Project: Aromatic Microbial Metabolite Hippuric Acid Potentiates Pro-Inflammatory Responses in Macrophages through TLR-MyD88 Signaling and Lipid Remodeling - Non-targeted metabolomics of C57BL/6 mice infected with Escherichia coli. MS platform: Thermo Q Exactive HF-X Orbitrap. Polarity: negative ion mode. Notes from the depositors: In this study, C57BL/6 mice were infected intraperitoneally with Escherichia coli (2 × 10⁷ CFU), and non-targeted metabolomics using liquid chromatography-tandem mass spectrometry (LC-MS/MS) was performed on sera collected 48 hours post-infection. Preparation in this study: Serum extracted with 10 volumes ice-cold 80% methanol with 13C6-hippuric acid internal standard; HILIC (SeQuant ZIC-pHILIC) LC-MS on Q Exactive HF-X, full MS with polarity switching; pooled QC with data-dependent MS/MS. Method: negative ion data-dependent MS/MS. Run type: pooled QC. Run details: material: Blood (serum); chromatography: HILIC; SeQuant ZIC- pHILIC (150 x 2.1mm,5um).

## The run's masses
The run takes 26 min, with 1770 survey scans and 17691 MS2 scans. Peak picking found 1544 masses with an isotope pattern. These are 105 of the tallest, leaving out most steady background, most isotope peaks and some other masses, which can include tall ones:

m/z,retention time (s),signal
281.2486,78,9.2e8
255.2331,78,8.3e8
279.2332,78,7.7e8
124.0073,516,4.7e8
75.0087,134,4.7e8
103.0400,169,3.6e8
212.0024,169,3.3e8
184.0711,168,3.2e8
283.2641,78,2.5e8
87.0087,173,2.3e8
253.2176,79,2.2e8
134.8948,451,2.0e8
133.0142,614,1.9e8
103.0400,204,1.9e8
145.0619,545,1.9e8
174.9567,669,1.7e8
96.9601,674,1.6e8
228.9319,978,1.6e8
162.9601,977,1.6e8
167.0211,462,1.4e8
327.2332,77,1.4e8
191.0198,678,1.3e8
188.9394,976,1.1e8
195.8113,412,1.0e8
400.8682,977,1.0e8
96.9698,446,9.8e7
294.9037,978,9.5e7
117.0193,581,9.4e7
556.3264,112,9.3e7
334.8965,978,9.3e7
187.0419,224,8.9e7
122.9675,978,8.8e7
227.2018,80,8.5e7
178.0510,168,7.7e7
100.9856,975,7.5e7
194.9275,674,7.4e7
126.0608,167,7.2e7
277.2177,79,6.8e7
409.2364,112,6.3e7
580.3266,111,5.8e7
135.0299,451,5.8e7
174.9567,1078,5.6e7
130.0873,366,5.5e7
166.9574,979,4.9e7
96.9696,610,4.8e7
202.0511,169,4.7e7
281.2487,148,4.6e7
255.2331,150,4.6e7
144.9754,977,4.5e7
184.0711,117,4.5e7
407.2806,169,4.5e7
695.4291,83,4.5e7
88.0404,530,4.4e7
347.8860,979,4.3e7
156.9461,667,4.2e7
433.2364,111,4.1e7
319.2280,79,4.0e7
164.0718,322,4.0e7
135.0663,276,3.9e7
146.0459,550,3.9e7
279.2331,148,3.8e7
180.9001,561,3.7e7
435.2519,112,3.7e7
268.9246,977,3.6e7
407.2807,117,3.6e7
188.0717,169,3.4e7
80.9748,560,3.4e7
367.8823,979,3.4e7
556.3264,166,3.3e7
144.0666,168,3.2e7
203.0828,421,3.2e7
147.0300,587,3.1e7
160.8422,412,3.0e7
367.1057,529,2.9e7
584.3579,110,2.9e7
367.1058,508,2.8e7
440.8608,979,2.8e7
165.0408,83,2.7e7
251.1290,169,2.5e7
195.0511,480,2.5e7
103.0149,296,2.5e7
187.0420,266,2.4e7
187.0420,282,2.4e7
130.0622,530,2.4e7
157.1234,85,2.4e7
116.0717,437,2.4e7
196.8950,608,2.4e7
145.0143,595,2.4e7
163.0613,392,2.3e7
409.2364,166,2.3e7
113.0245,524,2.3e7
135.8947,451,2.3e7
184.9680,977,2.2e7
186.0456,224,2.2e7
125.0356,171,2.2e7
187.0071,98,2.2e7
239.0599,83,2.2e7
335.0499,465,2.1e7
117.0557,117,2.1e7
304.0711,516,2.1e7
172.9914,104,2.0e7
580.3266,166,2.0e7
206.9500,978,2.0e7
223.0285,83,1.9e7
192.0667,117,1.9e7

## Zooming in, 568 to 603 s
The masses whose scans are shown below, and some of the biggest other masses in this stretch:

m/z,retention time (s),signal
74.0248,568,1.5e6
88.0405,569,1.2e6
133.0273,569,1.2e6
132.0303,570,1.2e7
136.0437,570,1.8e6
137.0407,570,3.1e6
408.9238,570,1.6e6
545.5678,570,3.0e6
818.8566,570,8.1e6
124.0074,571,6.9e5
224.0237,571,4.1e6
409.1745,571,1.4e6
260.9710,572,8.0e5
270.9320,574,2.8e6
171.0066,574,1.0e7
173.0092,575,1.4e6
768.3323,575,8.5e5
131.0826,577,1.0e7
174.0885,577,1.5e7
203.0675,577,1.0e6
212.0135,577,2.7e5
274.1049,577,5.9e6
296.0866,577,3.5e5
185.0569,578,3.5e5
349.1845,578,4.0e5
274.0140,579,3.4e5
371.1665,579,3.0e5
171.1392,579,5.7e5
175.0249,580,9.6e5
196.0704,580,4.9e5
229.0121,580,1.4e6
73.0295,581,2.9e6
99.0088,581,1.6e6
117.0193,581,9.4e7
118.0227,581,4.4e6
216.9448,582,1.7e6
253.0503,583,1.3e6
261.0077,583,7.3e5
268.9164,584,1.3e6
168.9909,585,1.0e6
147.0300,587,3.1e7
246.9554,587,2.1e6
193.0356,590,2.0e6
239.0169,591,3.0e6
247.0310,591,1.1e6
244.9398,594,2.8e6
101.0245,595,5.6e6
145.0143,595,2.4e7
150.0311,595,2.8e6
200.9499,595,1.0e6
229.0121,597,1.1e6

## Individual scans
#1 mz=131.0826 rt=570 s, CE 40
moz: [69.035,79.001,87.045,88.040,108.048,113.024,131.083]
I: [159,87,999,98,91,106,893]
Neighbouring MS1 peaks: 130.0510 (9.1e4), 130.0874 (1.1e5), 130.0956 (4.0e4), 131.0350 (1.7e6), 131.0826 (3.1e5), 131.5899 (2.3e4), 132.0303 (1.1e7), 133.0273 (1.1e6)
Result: The ion is C5H11N2O2-. May be an in-source fragment. Estimated probability 0.97.
Peaks: 131.083 = C5H11N2O2- (precursor); 88.040 = C3H6NO2- (loss of C2H5N); 87.045 = C4H7O2- (loss of CH4N2); 69.035 = C4H5O- (loss of CH6N2O)

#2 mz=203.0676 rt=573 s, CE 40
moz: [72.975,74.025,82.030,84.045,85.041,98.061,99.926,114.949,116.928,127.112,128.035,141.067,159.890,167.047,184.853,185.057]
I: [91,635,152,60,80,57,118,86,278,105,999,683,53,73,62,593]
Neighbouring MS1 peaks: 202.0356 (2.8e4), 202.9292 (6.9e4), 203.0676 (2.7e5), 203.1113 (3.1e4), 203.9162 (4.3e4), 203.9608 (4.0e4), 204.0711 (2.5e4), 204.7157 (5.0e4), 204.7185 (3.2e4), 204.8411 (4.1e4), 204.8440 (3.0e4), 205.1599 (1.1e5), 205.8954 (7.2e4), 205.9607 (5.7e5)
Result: The ion is C7H11N2O5-. This ion alone may not settle the call. Estimated probability 0.97.
Peaks: 185.057 = C7H9N2O4- (loss of H2O); 167.047 = C7H7N2O3- (loss of 2 H2O); 141.067 = C6H9N2O2- (loss of CH2O3); 128.035 = C5H6NO3- (loss of C2H5NO2); 98.061 = C5H8NO-; 85.041 = C3H5N2O-; 84.045 = C4H6NO-; 82.030 = C4H4NO-; 74.025 = C2H4NO2-

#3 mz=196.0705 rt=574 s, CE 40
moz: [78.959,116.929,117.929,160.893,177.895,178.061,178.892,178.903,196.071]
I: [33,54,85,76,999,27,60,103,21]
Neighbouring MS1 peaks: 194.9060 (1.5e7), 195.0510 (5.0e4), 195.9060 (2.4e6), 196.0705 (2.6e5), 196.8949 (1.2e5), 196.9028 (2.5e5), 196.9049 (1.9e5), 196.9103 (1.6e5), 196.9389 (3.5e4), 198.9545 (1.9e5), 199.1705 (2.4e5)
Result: The ion is C6H11N3NaO3-. This ion alone may not settle the call. The spectrum may be mixed.

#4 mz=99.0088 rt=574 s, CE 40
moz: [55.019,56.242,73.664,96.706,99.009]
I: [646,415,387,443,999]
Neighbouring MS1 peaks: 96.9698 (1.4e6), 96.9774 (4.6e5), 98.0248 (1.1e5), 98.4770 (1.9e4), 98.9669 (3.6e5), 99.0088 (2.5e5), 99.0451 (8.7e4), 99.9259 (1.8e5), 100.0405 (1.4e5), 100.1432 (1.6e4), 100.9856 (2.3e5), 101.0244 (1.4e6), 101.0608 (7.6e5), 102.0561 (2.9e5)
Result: The ion is C4H3O3-. This scan alone may not settle the call. The spectrum may be mixed.

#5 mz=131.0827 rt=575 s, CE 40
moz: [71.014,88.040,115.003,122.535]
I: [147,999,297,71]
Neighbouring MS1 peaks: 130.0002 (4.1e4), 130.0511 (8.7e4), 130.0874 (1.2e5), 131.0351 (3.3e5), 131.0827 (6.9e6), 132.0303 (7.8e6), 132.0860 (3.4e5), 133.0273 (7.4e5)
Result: C5H11N2O2-; most likely C5H12N2O2 as [M-H]-. No structure assigned. Estimated probability 0.98. Class: Carboxylic acids and derivatives.
Peaks: 88.040 = C3H6NO2- (loss of C2H5N); 71.014 = C3H3O2- (loss of C2H8N2)
Candidates for C5H12N2O2 [M-H]-, with the chance of each: 2-(1-aminoethylamino)propanoic acid, CC(N)NC(C)C(=O)O: 0.46; 2,4-diaminopentanoic acid, CC(N)CC(N)C(=O)O: 0.10; Ornithine, NCCCC(N)C(=O)O: 0.05; not listed: 0.39

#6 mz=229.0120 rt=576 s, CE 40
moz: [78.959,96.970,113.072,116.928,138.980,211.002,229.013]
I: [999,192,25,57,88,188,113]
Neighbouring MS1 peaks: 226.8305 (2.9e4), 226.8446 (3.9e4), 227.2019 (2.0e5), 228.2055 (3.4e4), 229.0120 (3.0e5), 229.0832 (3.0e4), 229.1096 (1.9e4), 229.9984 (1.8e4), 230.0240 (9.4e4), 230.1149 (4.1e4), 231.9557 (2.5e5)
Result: The ion is C5H10O8P-. Estimated probability 1.00.
Peaks: 229.013 = C5H10O8P- (precursor); 211.002 = C5H8O7P- (loss of H2O); 138.980 = C2H4O5P- (loss of C3H6O3); 96.970 = H2O4P-; 78.959 = O3P-

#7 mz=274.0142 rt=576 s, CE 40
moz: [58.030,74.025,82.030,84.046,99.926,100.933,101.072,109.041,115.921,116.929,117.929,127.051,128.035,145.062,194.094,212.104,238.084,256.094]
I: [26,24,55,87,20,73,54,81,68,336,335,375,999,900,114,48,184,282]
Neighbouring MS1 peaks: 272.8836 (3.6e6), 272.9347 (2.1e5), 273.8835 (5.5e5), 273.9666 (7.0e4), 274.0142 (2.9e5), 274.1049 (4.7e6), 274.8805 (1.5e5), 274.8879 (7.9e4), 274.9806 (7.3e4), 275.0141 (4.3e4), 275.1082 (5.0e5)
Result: No confident formula. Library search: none. The spectrum may be mixed.

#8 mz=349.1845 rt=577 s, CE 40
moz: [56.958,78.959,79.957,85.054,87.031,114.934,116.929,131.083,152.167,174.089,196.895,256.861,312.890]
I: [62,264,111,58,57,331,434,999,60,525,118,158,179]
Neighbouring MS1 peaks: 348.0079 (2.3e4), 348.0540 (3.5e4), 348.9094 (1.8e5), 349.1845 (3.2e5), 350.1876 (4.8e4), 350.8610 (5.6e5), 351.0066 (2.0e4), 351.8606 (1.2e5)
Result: The ion is C12H25N6O6-.

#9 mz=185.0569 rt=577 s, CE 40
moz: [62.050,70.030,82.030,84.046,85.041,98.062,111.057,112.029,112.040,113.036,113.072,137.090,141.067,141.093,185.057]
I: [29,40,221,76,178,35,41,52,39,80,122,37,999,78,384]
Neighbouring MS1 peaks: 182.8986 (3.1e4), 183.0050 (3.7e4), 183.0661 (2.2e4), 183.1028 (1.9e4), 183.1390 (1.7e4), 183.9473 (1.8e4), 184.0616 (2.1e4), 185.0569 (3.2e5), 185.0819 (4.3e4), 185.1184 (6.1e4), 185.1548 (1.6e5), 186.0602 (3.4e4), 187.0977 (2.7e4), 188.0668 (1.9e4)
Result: Elutes with scan 2, whose fragments include this mass, so it may be a piece formed before the scan. Without that clue: The ion is C7H9N2O4-. Estimated probability 1.00. Class: Carboxylic acids and derivatives.
Peaks: 185.057 = C7H9N2O4- (precursor); 141.067 = C6H9N2O2- (loss of CO2); 113.072 = C5H9N2O- (loss of C2O3); 113.036 = C4H5N2O2- (loss of C3H4O2); 111.057 = C5H7N2O- (loss of C2H2O3); 85.041 = C3H5N2O-; 84.046 = C4H6NO-; 82.030 = C4H4NO-; 70.030 = C3H4NO-

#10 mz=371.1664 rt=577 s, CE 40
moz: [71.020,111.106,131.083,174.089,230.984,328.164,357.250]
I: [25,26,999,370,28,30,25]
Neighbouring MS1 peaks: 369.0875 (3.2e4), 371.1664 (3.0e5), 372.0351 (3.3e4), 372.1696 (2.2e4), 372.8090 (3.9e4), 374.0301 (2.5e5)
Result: The ion is C12H24N6NaO6-. This ion alone may not settle the call. Estimated probability 0.97.
Peaks: 174.089 = C6H12N3O3-; 131.083 = C5H11N2O2-

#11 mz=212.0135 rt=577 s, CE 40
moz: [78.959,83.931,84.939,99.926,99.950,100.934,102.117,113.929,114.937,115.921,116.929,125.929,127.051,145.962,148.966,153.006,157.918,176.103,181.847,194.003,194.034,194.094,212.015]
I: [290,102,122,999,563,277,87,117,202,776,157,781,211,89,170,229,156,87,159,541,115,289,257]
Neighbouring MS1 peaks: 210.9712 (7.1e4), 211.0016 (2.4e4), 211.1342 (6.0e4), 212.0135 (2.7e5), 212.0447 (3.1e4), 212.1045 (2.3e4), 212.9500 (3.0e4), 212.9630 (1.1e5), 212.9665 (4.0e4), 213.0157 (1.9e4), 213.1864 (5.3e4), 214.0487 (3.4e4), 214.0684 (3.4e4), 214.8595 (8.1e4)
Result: Reads as inorganic or metal-containing ion. Estimated probability 0.80.

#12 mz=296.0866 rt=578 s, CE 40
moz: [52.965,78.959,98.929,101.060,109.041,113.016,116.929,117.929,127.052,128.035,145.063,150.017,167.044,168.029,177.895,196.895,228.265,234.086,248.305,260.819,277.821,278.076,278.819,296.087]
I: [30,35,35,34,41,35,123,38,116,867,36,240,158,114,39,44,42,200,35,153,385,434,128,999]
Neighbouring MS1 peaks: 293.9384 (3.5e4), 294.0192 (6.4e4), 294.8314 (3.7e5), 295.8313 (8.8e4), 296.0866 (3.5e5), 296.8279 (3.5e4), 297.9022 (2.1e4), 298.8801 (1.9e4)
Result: [M+Na-2H]- of C10H17N3O6, probably gamma-Glutamylglutamine, NC(=O)CCC(NC(=O)CCC(N)C(=O)O)C(=O)O. Estimated probability 0.75. Class: Carboxylic acids and derivatives. This ion alone may not settle the call.
Peaks: 296.087 = C10H15N3NaO6- (precursor); 278.076 = C10H13N3NaO5- (loss of H2O); 234.086 = C9H13N3NaO3- (loss of CH2O3); 168.029 = C5H7NNaO4-; 167.044 = C5H8N2NaO3-; 150.017 = C5H5NNaO3-; 128.035 = C5H6NO3-; 127.052 = C5H7N2O2-; 109.041 = C5H5N2O-

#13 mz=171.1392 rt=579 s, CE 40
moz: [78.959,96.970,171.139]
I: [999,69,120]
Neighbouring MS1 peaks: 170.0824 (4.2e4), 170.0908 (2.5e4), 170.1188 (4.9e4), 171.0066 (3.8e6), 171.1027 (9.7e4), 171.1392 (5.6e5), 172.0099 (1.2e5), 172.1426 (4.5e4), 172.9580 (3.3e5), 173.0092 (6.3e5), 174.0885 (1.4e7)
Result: C10H19O2-; most likely C10H20O2 as [M-H]-. No structure assigned. Some main peaks are unassigned, so the spectrum may be mixed. The spectrum may be mixed.

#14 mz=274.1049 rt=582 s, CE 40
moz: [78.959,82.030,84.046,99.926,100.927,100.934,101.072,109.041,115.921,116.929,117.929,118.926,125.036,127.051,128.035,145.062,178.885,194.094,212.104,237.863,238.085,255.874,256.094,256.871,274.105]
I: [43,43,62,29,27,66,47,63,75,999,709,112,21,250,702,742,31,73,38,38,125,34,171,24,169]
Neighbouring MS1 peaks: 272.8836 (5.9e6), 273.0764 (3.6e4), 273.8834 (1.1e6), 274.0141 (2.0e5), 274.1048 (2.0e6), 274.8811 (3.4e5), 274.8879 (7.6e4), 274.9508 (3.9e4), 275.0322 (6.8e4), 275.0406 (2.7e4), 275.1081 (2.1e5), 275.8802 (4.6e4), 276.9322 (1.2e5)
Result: Appears at about the same time as scan 12, and the two masses fit one molecule, C10H17N3O6, as [M+Na-2H]- there and [M-H]- here. So this ion is probably C10H16N3O6-.

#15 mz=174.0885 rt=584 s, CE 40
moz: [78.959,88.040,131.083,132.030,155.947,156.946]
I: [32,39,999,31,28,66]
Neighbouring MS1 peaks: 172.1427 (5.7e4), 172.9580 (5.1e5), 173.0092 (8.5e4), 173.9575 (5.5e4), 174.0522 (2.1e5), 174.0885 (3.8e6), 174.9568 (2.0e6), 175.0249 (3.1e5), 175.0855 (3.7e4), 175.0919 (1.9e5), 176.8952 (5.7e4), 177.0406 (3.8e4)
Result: Tentatively Citrulline, NC(=O)NCCCC(N)C(=O)O (C6H13N3O3, [M-H]-). Estimated probability 0.53. Class: Carboxylic acids and derivatives.
Peaks: 131.083 = C5H11N2O2- (loss of HNCO)
Candidates for C6H13N3O3 [M-H]-, with the chance of each: Citrulline, NC(=O)NCCCC(N)C(=O)O: 0.53; not listed: 0.47

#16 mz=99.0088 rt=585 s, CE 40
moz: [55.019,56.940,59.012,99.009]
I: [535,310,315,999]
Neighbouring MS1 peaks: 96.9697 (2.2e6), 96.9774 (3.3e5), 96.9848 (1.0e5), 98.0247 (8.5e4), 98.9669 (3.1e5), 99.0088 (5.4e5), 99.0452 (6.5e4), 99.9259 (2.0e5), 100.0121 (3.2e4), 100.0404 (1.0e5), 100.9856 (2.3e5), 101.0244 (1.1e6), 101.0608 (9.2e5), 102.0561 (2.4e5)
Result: C4H3O3-; most likely C4H4O3 as [M-H]-. No structure assigned.

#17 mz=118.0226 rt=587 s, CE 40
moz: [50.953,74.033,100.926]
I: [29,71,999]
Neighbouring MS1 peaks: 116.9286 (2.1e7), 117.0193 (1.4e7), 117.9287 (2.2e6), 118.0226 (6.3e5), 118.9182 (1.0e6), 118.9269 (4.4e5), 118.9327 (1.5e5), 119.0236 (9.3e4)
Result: Ion formula probably C4H5O4-. What was isolated is the M+1 isotope of that ion. The spectrum may be mixed.

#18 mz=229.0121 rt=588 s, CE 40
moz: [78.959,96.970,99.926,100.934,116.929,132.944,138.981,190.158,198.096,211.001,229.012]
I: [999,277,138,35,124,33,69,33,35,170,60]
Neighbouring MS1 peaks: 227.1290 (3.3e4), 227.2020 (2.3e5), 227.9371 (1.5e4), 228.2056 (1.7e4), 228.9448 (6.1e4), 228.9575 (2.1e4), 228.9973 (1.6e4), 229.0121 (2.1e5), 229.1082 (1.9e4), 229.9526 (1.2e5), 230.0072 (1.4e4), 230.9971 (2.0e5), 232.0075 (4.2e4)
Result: The ion is C5H10O8P-. Estimated probability 1.00.
Peaks: 229.012 = C5H10O8P- (precursor); 211.001 = C5H8O7P- (loss of H2O); 138.981 = C2H4O5P- (loss of C3H6O3); 96.970 = H2O4P-; 78.959 = O3P-

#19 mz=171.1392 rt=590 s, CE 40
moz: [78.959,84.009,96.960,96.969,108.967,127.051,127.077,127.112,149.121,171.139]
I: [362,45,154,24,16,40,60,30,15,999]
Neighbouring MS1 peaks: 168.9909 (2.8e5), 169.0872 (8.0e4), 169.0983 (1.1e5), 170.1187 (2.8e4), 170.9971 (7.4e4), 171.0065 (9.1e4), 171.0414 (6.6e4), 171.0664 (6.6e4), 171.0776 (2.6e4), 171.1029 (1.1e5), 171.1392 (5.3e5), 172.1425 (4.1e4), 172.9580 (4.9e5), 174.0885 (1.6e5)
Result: C10H19O2-; most likely C10H20O2 as [M-H]-. No structure assigned.

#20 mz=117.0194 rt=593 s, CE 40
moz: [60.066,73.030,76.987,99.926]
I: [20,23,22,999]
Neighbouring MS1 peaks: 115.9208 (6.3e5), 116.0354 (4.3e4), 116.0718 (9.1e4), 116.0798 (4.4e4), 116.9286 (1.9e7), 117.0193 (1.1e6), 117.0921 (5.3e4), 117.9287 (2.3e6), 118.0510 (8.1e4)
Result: C4H5O4-; most likely C4H6O4 as [M-H]-. No structure assigned. The spectrum may be mixed.

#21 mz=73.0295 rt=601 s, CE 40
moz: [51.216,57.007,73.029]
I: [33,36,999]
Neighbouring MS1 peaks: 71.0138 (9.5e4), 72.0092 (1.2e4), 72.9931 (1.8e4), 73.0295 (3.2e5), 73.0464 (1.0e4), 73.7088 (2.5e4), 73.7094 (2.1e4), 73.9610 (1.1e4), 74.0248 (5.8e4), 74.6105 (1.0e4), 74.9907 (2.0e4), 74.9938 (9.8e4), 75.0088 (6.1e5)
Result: The ion is C3H5O2-. May be an in-source fragment.

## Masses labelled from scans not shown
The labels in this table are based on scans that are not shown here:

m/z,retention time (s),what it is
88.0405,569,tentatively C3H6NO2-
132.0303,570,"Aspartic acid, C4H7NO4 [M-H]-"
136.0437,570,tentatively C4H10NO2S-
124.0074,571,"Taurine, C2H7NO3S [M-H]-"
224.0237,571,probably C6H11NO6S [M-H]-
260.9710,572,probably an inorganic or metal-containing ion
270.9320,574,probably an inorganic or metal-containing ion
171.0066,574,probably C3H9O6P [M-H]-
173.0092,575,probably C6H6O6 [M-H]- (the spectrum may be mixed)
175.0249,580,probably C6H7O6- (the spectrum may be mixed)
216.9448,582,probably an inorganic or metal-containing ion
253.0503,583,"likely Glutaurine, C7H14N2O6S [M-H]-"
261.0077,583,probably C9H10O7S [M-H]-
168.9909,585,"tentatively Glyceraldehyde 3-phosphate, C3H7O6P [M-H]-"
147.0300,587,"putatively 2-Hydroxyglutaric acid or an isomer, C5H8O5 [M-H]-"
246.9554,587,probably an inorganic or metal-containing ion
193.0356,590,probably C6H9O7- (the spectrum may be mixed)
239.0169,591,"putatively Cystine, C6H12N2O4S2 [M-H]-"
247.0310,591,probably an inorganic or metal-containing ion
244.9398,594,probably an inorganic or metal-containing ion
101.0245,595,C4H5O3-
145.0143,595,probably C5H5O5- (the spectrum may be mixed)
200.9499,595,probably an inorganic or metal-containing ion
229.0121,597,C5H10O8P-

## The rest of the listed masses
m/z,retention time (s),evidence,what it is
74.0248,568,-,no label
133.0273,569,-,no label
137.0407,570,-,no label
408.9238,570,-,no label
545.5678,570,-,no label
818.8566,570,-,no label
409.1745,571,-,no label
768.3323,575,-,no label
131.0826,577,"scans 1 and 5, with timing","C5H11N2O2-, probably an in-source fragment of the molecule that gives 174.0885 (tentatively Citrulline)"
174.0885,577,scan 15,"tentatively Citrulline, C6H13N3O3 [M-H]-"
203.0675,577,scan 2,probably C7H11N2O5-
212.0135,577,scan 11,probably an inorganic or metal-containing ion
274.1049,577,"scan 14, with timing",probably [M-H]- of the molecule that gives 296.0866 (likely gamma-Glutamylglutamine)
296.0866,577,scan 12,"likely gamma-Glutamylglutamine, C10H17N3O6 [M+Na-2H]-"
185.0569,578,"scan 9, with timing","C7H9N2O4-, probably an in-source fragment of the molecule that gives 203.0675 (C7H11N2O5-)"
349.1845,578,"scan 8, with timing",probably [2M-H]- of the molecule that gives 174.0885 (tentatively Citrulline)
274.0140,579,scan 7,no label
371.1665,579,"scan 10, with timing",probably [2M+Na-2H]- of the molecule that gives 174.0885 (tentatively Citrulline)
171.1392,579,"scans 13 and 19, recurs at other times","probably C10H20O2 [M-H]- (the spectrum may be mixed) (perhaps background, or a peak's tail)"
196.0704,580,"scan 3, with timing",probably [M+Na-2H]- of the molecule that gives 174.0885 (tentatively Citrulline)
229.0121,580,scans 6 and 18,C5H10O8P-
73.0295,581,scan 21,probably C3H5O2-
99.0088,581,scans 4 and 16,probably C4H4O3 [M-H]-
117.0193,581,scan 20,probably C4H6O4 [M-H]- (the spectrum may be mixed)
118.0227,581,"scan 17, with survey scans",probably an isotope peak of 117.0193
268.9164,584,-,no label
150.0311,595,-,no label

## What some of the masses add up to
- At 577 s, 2 masses probably come from one molecule, likely gamma-Glutamylglutamine (C10H17N3O6): 296.0866 [M+Na-2H]- and 274.1049 [M-H]-.
- At 577 s, 5 masses probably come from one molecule, tentatively Citrulline (C6H13N3O3): 174.0885 [M-H]-, 196.0704 [M+Na-2H]-, 349.1845 [2M-H]-, 371.1665 [2M+Na-2H]- and 131.0826 fragment.